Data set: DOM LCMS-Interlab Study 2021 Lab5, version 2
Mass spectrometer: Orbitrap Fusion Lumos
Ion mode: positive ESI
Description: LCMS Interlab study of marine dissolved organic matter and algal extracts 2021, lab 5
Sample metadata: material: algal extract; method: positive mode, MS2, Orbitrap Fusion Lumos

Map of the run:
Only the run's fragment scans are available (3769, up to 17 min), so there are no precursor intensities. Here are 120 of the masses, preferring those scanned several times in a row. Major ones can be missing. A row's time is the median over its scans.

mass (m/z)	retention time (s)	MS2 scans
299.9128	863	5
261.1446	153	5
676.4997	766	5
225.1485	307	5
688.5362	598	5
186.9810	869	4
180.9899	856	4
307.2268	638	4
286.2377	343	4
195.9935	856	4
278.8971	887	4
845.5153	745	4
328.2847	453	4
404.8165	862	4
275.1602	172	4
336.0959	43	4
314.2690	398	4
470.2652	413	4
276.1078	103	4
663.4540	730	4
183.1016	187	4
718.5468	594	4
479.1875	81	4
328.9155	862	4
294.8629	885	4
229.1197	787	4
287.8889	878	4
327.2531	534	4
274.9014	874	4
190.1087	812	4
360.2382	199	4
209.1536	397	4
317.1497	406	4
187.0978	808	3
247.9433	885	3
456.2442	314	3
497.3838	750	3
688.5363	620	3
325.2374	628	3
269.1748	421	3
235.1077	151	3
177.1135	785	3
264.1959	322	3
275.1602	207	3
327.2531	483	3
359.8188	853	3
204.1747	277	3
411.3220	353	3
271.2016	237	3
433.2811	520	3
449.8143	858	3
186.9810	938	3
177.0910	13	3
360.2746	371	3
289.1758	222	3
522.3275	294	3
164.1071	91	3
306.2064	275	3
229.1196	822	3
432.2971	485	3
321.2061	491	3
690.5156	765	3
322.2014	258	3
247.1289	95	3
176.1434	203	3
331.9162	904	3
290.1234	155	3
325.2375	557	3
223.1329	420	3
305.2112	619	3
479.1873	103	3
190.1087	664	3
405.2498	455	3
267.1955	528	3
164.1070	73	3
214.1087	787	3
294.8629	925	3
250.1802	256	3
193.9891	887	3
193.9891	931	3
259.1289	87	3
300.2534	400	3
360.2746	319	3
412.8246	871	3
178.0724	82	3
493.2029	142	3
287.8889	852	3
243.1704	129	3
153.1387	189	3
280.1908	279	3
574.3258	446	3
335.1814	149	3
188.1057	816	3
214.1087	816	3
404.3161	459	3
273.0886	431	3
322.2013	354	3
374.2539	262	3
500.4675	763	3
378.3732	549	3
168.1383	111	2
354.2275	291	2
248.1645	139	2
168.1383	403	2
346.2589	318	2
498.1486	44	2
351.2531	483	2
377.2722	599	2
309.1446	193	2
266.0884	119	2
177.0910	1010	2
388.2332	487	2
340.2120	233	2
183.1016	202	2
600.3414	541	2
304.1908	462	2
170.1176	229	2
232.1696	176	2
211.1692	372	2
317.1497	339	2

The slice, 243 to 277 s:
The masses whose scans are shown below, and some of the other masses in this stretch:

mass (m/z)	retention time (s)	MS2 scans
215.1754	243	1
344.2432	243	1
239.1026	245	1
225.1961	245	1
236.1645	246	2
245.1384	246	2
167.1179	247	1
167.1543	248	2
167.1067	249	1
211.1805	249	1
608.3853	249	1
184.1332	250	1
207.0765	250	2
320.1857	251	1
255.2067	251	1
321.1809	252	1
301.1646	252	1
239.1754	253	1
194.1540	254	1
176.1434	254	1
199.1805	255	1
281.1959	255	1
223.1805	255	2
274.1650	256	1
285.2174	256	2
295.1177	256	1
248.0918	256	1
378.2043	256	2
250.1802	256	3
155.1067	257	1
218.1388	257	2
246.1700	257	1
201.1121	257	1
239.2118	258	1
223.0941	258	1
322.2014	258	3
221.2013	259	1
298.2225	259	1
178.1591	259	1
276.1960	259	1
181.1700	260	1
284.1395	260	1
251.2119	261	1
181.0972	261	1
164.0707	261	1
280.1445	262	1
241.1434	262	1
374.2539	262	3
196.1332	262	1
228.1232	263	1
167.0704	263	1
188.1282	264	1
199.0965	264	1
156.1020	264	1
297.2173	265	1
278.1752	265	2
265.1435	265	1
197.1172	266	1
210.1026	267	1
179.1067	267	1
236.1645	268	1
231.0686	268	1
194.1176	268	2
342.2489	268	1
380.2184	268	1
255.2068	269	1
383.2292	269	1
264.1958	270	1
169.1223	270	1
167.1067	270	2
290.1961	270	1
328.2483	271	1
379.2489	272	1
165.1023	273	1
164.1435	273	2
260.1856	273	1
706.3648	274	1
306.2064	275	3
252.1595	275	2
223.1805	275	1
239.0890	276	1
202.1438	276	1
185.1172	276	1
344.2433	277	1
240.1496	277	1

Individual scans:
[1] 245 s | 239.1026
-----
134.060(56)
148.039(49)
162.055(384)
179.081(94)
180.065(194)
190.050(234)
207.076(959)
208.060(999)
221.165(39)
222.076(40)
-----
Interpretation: Ion formula C11H15N2O4+; adduct and structure open.
Peaks: 222.076 = C11H12NO4+ loss of NH3; 208.060 = C10H10NO4+ loss of CH5N; 207.076 = C10H11N2O3+ loss of CH4O; 190.050 = C10H8NO3+; 180.065 = C9H10NO3+ loss of C2H5NO; 179.081 = C9H11N2O2+ loss of C2H4O2; 162.055 = C9H8NO2+ loss of C2H7NO2; 148.039 = C8H6NO2+ loss of C3H9NO2; 134.060 = C8H8NO+

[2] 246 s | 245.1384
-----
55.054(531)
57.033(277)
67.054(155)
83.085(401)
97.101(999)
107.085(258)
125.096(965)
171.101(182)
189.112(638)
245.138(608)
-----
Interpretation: Ion formula C12H21O5+; adduct and structure open.
Peaks: 245.138 = precursor; 189.112 = C9H17O4+ loss of C3H4O; 171.101 = C9H15O3+ loss of C3H6O2; 125.096 = C8H13O+; 107.085 = C8H11+; 97.101 = C7H13+; 83.085 = C6H11+; 67.054 = C5H7+; 57.033 = C3H5O+; 55.054 = C4H7+

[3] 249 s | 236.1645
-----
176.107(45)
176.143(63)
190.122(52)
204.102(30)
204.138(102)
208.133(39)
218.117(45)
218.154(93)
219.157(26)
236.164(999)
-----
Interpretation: Ion formula C14H22NO2+; adduct and structure open.
Peaks: 236.164 = precursor; 218.154 = C14H20NO+ loss of H2O; 208.133 = C12H18NO2+ loss of C2H4; 204.138 = C13H18NO+ loss of CH4O; 190.122 = C12H16NO+ loss of C2H6O; 176.143 = C12H18N+ loss of C2H4O2; 176.107 = C11H14NO+ loss of C3H8O

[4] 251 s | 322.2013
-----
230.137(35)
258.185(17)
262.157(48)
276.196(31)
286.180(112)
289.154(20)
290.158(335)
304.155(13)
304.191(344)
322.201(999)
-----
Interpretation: Ion formula C18H28NO4+; adduct and structure open.
Peaks: 322.201 = precursor; 304.191 = C18H26NO3+ loss of H2O; 286.180 = C18H24NO2+ loss of 2 H2O; 276.196 = C17H26NO2+ loss of CH2O2; 258.185 = C17H24NO+ loss of CH2O2 + H2O

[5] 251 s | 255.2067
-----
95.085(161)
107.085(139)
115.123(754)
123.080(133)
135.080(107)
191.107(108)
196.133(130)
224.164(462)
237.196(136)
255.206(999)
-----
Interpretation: Best ion formula, uncertain: C14H27N2O2+.
Peaks: 255.206 = precursor; 237.196 = C14H25N2O+ loss of H2O; 224.164 = C13H22NO2+ loss of CH5N; 196.133 = C11H18NO2+ loss of C3H9N; 135.080 = C9H11O+; 123.080 = C8H11O+; 115.123 = C6H15N2+; 107.085 = C8H11+; 95.085 = C7H11+

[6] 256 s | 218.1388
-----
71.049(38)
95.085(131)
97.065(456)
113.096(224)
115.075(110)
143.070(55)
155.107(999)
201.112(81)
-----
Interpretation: Ion formula C10H20NO4+; adduct and structure open.
Peaks: 201.112 = C10H17O4+ loss of NH3; 155.107 = C9H15O2+ loss of CH5NO2; 143.070 = C7H11O3+ loss of C3H9NO; 115.075 = C6H11O2+; 113.096 = C7H13O+; 97.065 = C6H9O+; 95.085 = C7H11+

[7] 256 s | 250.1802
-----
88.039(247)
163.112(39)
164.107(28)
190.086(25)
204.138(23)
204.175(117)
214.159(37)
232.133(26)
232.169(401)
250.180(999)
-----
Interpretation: Ion C15H24NO2+, likely [M+H]+ of C15H23NO2; structure open.
Peaks: 250.180 = precursor; 232.169 = C15H22NO+ loss of H2O; 214.159 = C15H20N+ loss of 2 H2O; 204.175 = C14H22N+ loss of CH2O2; 204.138 = C13H18NO+ loss of C2H6O; 164.107 = C10H14NO+ loss of C5H10O; 163.112 = C11H15O+ loss of C4H9NO; 88.039 = C3H6NO2+

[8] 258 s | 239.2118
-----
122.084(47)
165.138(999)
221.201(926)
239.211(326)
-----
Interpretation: Ion C14H27N2O+, likely [M+H]+ of C14H26N2O; structure open.
Peaks: 239.211 = precursor; 221.201 = C14H25N2+ loss of H2O; 165.138 = C10H17N2+ loss of C4H10O

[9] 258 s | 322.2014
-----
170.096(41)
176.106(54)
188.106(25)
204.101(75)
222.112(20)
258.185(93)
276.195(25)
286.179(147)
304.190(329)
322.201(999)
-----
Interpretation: Ion formula C18H28NO4+; adduct and structure open.
Peaks: 322.201 = precursor; 304.190 = C18H26NO3+ loss of H2O; 286.179 = C18H24NO2+ loss of 2 H2O; 276.195 = C17H26NO2+ loss of CH2O2; 258.185 = C17H24NO+ loss of CH2O2 + H2O; 222.112 = C12H16NO3+; 204.101 = C12H14NO2+; 188.106 = C12H14NO+; 176.106 = C11H14NO+; 170.096 = C12H12N+

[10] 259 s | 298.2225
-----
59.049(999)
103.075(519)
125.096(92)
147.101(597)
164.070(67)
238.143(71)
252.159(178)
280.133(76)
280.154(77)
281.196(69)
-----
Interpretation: Ion C13H32NO6+, likely [M+NH4]+ of C13H28O6; structure open. Likely class: Organooxygen compounds.
Peaks: 281.196 = C13H29O6+ loss of NH3; 147.101 = C7H15O3+; 125.096 = C8H13O+; 103.075 = C5H11O2+; 59.049 = C3H7O+

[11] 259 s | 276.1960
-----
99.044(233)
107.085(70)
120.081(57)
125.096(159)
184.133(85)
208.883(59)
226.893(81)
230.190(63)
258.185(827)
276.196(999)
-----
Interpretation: Ion C17H26NO2+, likely [M+H]+ of C17H25NO2; structure open.
Peaks: 276.196 = precursor; 258.185 = C17H24NO+ loss of H2O; 230.190 = C16H24N+ loss of CH2O2; 184.133 = C10H18NO2+ loss of C7H8; 125.096 = C8H13O+; 120.081 = C8H10N+; 107.085 = C8H11+; 99.044 = C5H7O2+

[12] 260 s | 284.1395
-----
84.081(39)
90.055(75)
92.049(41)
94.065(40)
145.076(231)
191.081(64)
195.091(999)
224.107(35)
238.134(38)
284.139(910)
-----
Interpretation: Ion C16H18N3O2+, likely [M+H]+ of C16H17N3O2; structure open. Likely class: Carboxylic acids and derivatives.
Peaks: 284.139 = precursor; 195.091 = C13H11N2+ loss of C3H7NO2; 191.081 = C10H11N2O2+ loss of C6H7N; 145.076 = C9H9N2+; 92.049 = C6H6N+; 90.055 = C3H8NO2+
Ranked candidates for C16H17N3O2 [M+H]+: CC(N=C(Nc1ccccc1)Nc1ccccc1)C(=O)O (in silico), p=20%; something else, p=80%

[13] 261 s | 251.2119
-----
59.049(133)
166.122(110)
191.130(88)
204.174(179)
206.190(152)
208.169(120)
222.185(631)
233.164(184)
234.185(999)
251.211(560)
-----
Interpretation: Ion formula C15H27N2O+; adduct and structure open.
Peaks: 251.211 = precursor; 234.185 = C15H24NO+ loss of NH3; 222.185 = C14H24NO+ loss of CH3N; 208.169 = C13H22NO+ loss of C2H5N; 206.190 = C14H24N+ loss of CH3NO; 204.174 = C14H22N+ loss of CH5NO; 166.122 = C10H16NO+ loss of C5H11N; 59.049 = C3H7O+

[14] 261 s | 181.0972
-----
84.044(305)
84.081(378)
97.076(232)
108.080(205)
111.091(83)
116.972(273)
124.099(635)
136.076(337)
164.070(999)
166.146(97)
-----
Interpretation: Ion formula C9H13N2O2+; adduct and structure open.
Peaks: 164.070 = C9H10NO2+ loss of NH3; 136.076 = C8H10NO+ loss of CH3NO; 111.091 = C6H11N2+ loss of C3H2O2; 108.080 = C7H10N+ loss of C2H3NO2; 97.076 = C5H9N2+ loss of C4H4O2; 84.081 = C5H10N+ loss of C4H3NO2; 84.044 = C4H6NO+ loss of C5H7NO

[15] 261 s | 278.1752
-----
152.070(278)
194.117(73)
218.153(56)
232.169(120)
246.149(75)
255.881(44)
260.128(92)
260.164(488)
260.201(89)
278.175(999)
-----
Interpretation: Ion C16H24NO3+, likely [M+H]+ of C16H23NO3; structure open.
Peaks: 278.175 = precursor; 260.164 = C16H22NO2+ loss of H2O; 246.149 = C15H20NO2+ loss of CH4O; 232.169 = C15H22NO+ loss of CH2O2; 218.153 = C14H20NO+ loss of C2H4O2; 194.117 = C11H16NO2+ loss of C5H8O; 152.070 = C8H10NO2+

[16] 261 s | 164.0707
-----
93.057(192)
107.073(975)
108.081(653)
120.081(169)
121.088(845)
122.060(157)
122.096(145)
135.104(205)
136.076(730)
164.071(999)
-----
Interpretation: Ion formula C9H10NO2+; adduct and structure open.
Peaks: 164.071 = precursor; 136.076 = C8H10NO+ loss of CO; 122.060 = C7H8NO+ loss of C2H2O; 120.081 = C8H10N+ loss of CO2; 108.081 = C7H10N+ loss of C2O2; 107.073 = C7H9N+•; 93.057 = C6H7N+•

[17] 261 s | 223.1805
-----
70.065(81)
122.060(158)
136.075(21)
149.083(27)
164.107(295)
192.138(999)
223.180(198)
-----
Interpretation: Ion C13H23N2O+, likely [M+H]+ of C13H22N2O; structure open.
Peaks: 223.180 = precursor; 192.138 = C12H18NO+ loss of CH5N; 164.107 = C10H14NO+ loss of C3H9N; 122.060 = C7H8NO+; 70.065 = C4H8N+

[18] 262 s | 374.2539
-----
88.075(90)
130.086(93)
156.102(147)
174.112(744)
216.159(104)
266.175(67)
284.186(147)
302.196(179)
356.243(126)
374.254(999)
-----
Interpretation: Ion C19H36NO6+, likely [M+H]+ of C19H35NO6; structure open.
Peaks: 374.254 = precursor; 356.243 = C19H34NO5+ loss of H2O; 302.196 = C15H28NO5+ loss of C4H8O; 284.186 = C15H26NO4+ loss of C4H10O2; 216.159 = C11H22NO3+; 174.112 = C8H16NO3+; 156.102 = C8H14NO2+; 130.086 = C6H12NO2+; 88.075 = C4H10NO+

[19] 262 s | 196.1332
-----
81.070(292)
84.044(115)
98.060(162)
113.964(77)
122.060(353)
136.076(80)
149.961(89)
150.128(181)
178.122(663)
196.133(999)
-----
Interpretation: Ion formula C11H18NO2+; adduct and structure open.
Peaks: 196.133 = precursor; 178.122 = C11H16NO+ loss of H2O; 150.128 = C10H16N+ loss of CH2O2; 136.076 = C8H10NO+ loss of C3H8O; 122.060 = C7H8NO+ loss of C4H10O; 98.060 = C5H8NO+ loss of C6H10O; 84.044 = C4H6NO+; 81.070 = C6H9+

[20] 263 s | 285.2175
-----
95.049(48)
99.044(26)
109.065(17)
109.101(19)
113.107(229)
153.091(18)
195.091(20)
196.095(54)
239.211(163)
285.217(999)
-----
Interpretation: Best ion formula, uncertain: C15H29N2O3+.
Peaks: 285.217 = precursor; 239.211 = C14H27N2O+ loss of CH2O2; 153.091 = C9H13O2+; 113.107 = C6H13N2+; 109.101 = C8H13+; 109.065 = C7H9O+; 99.044 = C5H7O2+; 95.049 = C6H7O+

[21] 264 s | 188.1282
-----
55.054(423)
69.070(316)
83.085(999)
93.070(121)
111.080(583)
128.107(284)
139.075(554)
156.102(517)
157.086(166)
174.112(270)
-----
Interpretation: Ion formula C9H18NO3+; adduct and structure open. Likely class: Fatty Acyls.
Peaks: 174.112 = C8H16NO3+ loss of CH2; 157.086 = C8H13O3+ loss of CH5N; 156.102 = C8H14NO2+ loss of CH4O; 139.075 = C8H11O2+; 128.107 = C7H14NO+ loss of C2H4O2; 111.080 = C7H11O+ loss of C2H7NO2; 93.070 = C7H9+; 83.085 = C6H11+; 69.070 = C5H9+; 55.054 = C4H7+

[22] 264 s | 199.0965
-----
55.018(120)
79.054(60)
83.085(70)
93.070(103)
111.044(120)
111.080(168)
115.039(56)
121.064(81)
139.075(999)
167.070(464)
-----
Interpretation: Ion C10H15O4+, likely [M+H]+ of C10H14O4; structure open.
Peaks: 167.070 = C9H11O3+ loss of CH4O; 139.075 = C8H11O2+ loss of C2H4O2; 121.064 = C8H9O+ loss of C2H6O3; 115.039 = C5H7O3+ loss of C5H8O; 111.080 = C7H11O+ loss of C3H4O3; 111.044 = C6H7O2+ loss of C4H8O2; 93.070 = C7H9+; 83.085 = C6H11+; 79.054 = C6H7+; 55.018 = C3H3O+

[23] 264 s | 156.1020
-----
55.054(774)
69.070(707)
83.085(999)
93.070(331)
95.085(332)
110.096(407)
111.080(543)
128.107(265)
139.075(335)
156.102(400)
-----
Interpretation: Ion formula C8H14NO2+; adduct and structure open.
Peaks: 156.102 = precursor; 139.075 = C8H11O2+ loss of NH3; 128.107 = C7H14NO+ loss of CO; 111.080 = C7H11O+ loss of CH3NO; 110.096 = C7H12N+ loss of CH2O2; 95.085 = C7H11+ loss of CH3NO2; 93.070 = C7H9+ loss of CH5NO2; 83.085 = C6H11+ loss of C2H3NO2; 69.070 = C5H9+ loss of C3H5NO2; 55.054 = C4H7+

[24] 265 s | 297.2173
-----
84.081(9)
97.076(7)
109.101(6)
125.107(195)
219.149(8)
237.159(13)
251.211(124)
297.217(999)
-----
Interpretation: Ion C16H29N2O3+, likely [M+H]+ of C16H28N2O3; structure open.
Peaks: 297.217 = precursor; 251.211 = C15H27N2O+ loss of CH2O2; 237.159 = C13H21N2O2+ loss of C3H8O; 125.107 = C7H13N2+; 84.081 = C5H10N+

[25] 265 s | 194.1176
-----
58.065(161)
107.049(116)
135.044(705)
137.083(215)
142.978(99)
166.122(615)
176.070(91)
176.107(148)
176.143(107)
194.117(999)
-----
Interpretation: Ion formula C11H16NO2+; adduct and structure open.
Peaks: 194.117 = precursor; 176.107 = C11H14NO+ loss of H2O; 166.122 = C10H16NO+ loss of CO; 137.083 = C8H11NO+•; 135.044 = C8H7O2+ loss of C3H9N; 107.049 = C7H7O+ loss of C4H9NO; 58.065 = C3H8N+

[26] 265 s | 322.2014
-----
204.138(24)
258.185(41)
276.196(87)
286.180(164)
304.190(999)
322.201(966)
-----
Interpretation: Ion C18H28NO4+, likely [M+H]+ of C18H27NO4; structure open.
Peaks: 322.201 = precursor; 304.190 = C18H26NO3+ loss of H2O; 286.180 = C18H24NO2+ loss of 2 H2O; 276.196 = C17H26NO2+ loss of CH2O2; 258.185 = C17H24NO+ loss of CH2O2 + H2O

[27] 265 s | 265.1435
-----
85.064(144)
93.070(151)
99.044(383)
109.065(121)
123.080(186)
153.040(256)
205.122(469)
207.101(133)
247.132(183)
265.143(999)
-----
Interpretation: Ion formula C15H21O4+; adduct and structure open.
Peaks: 265.143 = precursor; 247.132 = C15H19O3+ loss of H2O; 207.101 = C12H15O3+ loss of C3H6O; 205.122 = C13H17O2+ loss of C2H4O2; 123.080 = C8H11O+; 109.065 = C7H9O+; 99.044 = C5H7O2+; 93.070 = C7H9+; 85.064 = C5H9O+

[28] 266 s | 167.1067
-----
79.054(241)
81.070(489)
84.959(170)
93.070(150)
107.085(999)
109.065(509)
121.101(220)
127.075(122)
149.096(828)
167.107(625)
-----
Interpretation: Ion formula C10H15O2+; adduct and structure open.
Peaks: 167.107 = precursor; 149.096 = C10H13O+ loss of H2O; 127.075 = C7H11O2+ loss of C3H4; 121.101 = C9H13+ loss of CH2O2; 109.065 = C7H9O+ loss of C3H6O; 107.085 = C8H11+ loss of C2H4O2; 93.070 = C7H9+ loss of C3H6O2; 81.070 = C6H9+ loss of C4H6O2; 79.054 = C6H7+ loss of C4H8O2

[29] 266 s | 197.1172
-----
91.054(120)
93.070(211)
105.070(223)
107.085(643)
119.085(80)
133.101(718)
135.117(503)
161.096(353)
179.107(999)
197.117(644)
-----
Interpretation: [M+H]+, C11H16O3, O=C1C=C2C(C)(C)CC(O)CC2(C)O1, Loliolide [level 2]. Belongs to Organoheterocyclic compounds / Benzofurans.
Peaks: 197.117 = precursor; 179.107 = C11H15O2+ loss of H2O; 161.096 = C11H13O+ loss of 2 H2O; 135.117 = C10H15+ loss of CH2O3; 133.101 = C10H13+ loss of CH2O2 + H2O; 119.085 = C9H11+ loss of C2H6O3; 107.085 = C8H11+ loss of C3H6O3; 105.070 = C8H9+ loss of C3H8O3; 93.070 = C7H9+; 91.054 = C7H7+

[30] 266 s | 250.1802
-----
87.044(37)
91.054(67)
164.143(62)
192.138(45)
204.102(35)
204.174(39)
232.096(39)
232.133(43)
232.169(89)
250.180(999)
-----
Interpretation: Ion formula C15H24NO2+; adduct and structure open.
Peaks: 250.180 = precursor; 232.169 = C15H22NO+ loss of H2O; 204.174 = C14H22N+ loss of CH2O2; 192.138 = C12H18NO+ loss of C3H6O; 164.143 = C11H18N+ loss of C4H6O2; 91.054 = C7H7+; 87.044 = C4H7O2+

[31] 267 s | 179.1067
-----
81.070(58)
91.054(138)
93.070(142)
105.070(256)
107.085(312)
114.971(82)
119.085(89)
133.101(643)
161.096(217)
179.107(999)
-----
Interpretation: Ion formula C11H15O2+; adduct and structure open.
Peaks: 179.107 = precursor; 161.096 = C11H13O+ loss of H2O; 133.101 = C10H13+ loss of CH2O2; 119.085 = C9H11+ loss of C2H4O2; 107.085 = C8H11+ loss of C3H4O2; 105.070 = C8H9+ loss of C3H6O2; 93.070 = C7H9+ loss of C4H6O2; 91.054 = C7H7+ loss of C4H8O2; 81.070 = C6H9+ loss of C5H6O2

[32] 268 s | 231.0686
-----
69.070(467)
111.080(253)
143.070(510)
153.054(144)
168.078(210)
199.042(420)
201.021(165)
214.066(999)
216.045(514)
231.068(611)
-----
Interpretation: Ion C10H15O4S+, likely [M+H]+ of C10H14O4S; structure open.
Peaks: 231.068 = precursor; 216.045 = C9H12O4S+•; 214.066 = C10H14O3S+•; 201.021 = C8H9O4S+ loss of C2H6; 199.042 = C9H11O3S+ loss of CH4O; 168.078 = C9H12O3+•; 153.054 = C8H9O3+ loss of C2H6OS; 143.070 = C7H11O3+ loss of C3H4OS; 111.080 = C7H11O+; 69.070 = C5H9+

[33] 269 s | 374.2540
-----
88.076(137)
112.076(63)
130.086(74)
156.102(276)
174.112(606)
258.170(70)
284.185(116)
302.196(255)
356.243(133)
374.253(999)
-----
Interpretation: Ion C19H36NO6+, likely [M+H]+ of C19H35NO6; structure open.
Peaks: 374.253 = precursor; 356.243 = C19H34NO5+ loss of H2O; 302.196 = C15H28NO5+ loss of C4H8O; 284.185 = C15H26NO4+ loss of C4H10O2; 258.170 = C13H24NO4+; 174.112 = C8H16NO3+; 156.102 = C8H14NO2+; 130.086 = C6H12NO2+; 112.076 = C6H10NO+; 88.076 = C4H10NO+

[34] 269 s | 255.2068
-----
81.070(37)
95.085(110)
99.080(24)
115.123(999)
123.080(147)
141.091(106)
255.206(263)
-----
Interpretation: Ion formula C14H27N2O2+; adduct and structure open.
Peaks: 255.206 = precursor; 141.091 = C8H13O2+; 123.080 = C8H11O+; 115.123 = C6H15N2+; 95.085 = C7H11+

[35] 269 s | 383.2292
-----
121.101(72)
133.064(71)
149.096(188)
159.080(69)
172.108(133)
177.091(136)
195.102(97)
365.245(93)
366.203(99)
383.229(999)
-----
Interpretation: Level 4: C18H30N4O5 | [M+H]+.
Peaks: 383.229 = precursor; 366.203 = C18H28N3O5+ loss of NH3; 195.102 = C11H15O3+; 177.091 = C11H13O2+; 172.108 = C7H14N3O2+; 159.080 = C11H11O+; 149.096 = C10H13O+; 133.064 = C9H9O+; 121.101 = C9H13+

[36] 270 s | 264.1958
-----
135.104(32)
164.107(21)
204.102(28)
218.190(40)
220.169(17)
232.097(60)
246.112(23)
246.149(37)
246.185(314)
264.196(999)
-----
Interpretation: Ion C16H26NO2+, likely [M+H]+ of C16H25NO2; structure open.
Peaks: 264.196 = precursor; 246.185 = C16H24NO+ loss of H2O; 220.169 = C14H22NO+ loss of C2H4O; 218.190 = C15H24N+ loss of CH2O2; 164.107 = C10H14NO+; 135.104 = C9H13N+•

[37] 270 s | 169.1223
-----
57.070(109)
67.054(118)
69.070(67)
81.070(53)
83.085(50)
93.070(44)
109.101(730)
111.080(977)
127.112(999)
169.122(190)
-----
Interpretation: Ion formula C10H17O2+; adduct and structure open.
Peaks: 169.122 = precursor; 127.112 = C8H15O+ loss of C2H2O; 111.080 = C7H11O+ loss of C3H6O; 109.101 = C8H13+ loss of C2H4O2; 93.070 = C7H9+ loss of C3H8O2; 83.085 = C6H11+ loss of C4H6O2; 81.070 = C6H9+ loss of C4H8O2; 69.070 = C5H9+; 67.054 = C5H7+; 57.070 = C4H9+

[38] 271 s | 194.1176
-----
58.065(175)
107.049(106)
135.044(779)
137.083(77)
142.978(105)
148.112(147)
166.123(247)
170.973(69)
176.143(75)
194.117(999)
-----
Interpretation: Ion C11H16NO2+, likely [M+H]+ of C11H15NO2; structure open.
Peaks: 194.117 = precursor; 166.123 = C10H16NO+ loss of CO; 148.112 = C10H14N+ loss of CH2O2; 135.044 = C8H7O2+ loss of C3H9N; 107.049 = C7H7O+ loss of C4H9NO; 58.065 = C3H8N+

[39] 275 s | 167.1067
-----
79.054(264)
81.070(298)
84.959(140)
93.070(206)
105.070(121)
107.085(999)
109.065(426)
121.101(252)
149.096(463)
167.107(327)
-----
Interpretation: Ion formula C10H15O2+; adduct and structure open. Possibly formed in the source.
Peaks: 167.107 = precursor; 149.096 = C10H13O+ loss of H2O; 121.101 = C9H13+ loss of CH2O2; 109.065 = C7H9O+ loss of C3H6O; 107.085 = C8H11+ loss of C2H4O2; 105.070 = C8H9+ loss of C2H6O2; 93.070 = C7H9+ loss of C3H6O2; 81.070 = C6H9+ loss of C4H6O2; 79.054 = C6H7+ loss of C4H8O2

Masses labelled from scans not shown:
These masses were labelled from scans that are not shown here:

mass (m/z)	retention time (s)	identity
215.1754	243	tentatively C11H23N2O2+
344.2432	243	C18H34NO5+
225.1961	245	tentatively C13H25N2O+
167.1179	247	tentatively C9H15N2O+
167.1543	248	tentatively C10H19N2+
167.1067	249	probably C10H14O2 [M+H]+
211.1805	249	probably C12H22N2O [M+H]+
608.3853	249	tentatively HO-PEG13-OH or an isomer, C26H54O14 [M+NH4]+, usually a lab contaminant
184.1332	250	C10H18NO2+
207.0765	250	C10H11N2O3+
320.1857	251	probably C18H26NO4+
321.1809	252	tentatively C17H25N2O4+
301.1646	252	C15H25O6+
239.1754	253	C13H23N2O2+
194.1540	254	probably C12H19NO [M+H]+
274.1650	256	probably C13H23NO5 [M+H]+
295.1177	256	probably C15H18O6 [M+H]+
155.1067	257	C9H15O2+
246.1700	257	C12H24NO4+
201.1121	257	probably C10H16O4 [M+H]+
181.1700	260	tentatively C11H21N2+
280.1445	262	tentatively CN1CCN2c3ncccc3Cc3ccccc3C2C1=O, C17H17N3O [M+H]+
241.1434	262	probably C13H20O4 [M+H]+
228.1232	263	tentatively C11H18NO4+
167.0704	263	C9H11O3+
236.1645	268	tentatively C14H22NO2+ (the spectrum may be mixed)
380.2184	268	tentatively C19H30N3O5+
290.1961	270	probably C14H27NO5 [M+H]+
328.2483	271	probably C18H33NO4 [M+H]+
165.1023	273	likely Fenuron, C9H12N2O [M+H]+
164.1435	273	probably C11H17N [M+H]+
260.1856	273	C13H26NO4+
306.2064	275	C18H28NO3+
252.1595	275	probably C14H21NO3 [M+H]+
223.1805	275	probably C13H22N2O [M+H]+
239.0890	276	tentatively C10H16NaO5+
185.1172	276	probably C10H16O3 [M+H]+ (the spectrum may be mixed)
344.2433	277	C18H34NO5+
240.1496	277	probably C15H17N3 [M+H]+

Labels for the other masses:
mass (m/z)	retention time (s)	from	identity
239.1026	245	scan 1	C11H15N2O4+
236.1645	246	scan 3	C14H22NO2+
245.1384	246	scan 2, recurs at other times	C12H21O5+ (perhaps background, or a peak's tail)
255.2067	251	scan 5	tentatively C14H27N2O2+
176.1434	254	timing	probably [M+H-H2O]+ of the molecule that gives 194.1540 (C12H19NO)
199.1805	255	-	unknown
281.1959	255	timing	probably [M+H]+ of the molecule that gives 298.2225 (C13H28O6)
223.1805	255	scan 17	probably C13H22N2O [M+H]+
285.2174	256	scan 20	tentatively C15H29N2O3+
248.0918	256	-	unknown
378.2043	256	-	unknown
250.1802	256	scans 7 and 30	probably C15H23NO2 [M+H]+
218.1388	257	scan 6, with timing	probably [M+NH4]+ of the molecule that gives 201.1121 (C10H16O4)
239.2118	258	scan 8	probably C14H26N2O [M+H]+
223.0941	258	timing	probably [M+Na]+ of the molecule that gives 201.1121 (C10H16O4)
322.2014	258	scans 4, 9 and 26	probably C18H27NO4 [M+H]+
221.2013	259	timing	probably [M+H-H2O]+ of the molecule that gives 239.2118 (C14H26N2O)
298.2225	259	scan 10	probably C13H28O6 [M+NH4]+
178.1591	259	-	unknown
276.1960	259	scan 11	probably C17H25NO2 [M+H]+
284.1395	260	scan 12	probably C16H17N3O2 [M+H]+
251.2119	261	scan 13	C15H27N2O+
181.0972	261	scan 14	C9H13N2O2+
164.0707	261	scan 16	C9H10NO2+
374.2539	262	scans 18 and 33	probably C19H35NO6 [M+H]+
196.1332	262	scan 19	C11H18NO2+
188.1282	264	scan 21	C9H18NO3+
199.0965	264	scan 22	probably C10H14O4 [M+H]+
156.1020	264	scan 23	C8H14NO2+
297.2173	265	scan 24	probably C16H28N2O3 [M+H]+
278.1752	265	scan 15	probably C16H23NO3 [M+H]+
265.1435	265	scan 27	C15H21O4+
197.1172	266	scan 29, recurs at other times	putatively Loliolide, C11H16O3 [M+H]+ (perhaps background, or a peak's tail)
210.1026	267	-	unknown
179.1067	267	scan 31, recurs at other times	C11H15O2+ (perhaps background, or a peak's tail)
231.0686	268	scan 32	probably C10H14O4S [M+H]+
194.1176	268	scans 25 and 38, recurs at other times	probably C11H15NO2 [M+H]+ (perhaps background, or a peak's tail)
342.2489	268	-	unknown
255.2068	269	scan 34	C14H27N2O2+
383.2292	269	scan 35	probably C18H30N4O5 [M+H]+
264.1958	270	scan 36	probably C16H25NO2 [M+H]+
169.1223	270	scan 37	C10H17O2+
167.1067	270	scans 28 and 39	C10H15O2+
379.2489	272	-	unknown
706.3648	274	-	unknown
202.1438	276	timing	probably [M+NH4]+ of the molecule that gives 185.1172 (C10H16O3)

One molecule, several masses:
- At 254 s, 2 masses probably come from one molecule, C12H19NO: 194.1540 [M+H]+ and 176.1434 [M+H-H2O]+.
- At 257 s, 3 masses probably come from one molecule, C10H16O4: 201.1121 [M+H]+, 223.0941 [M+Na]+ and 218.1388 [M+NH4]+.
- At 258 s, 2 masses probably come from one molecule, C14H26N2O: 239.2118 [M+H]+ and 221.2013 [M+H-H2O]+.
- At 259 s, 2 masses probably come from one molecule, C13H28O6: 298.2225 [M+NH4]+ and 281.1959 [M+H]+.
- At 276 s, 2 masses probably come from one molecule, C10H16O3: 185.1172 [M+H]+ and 202.1438 [M+NH4]+.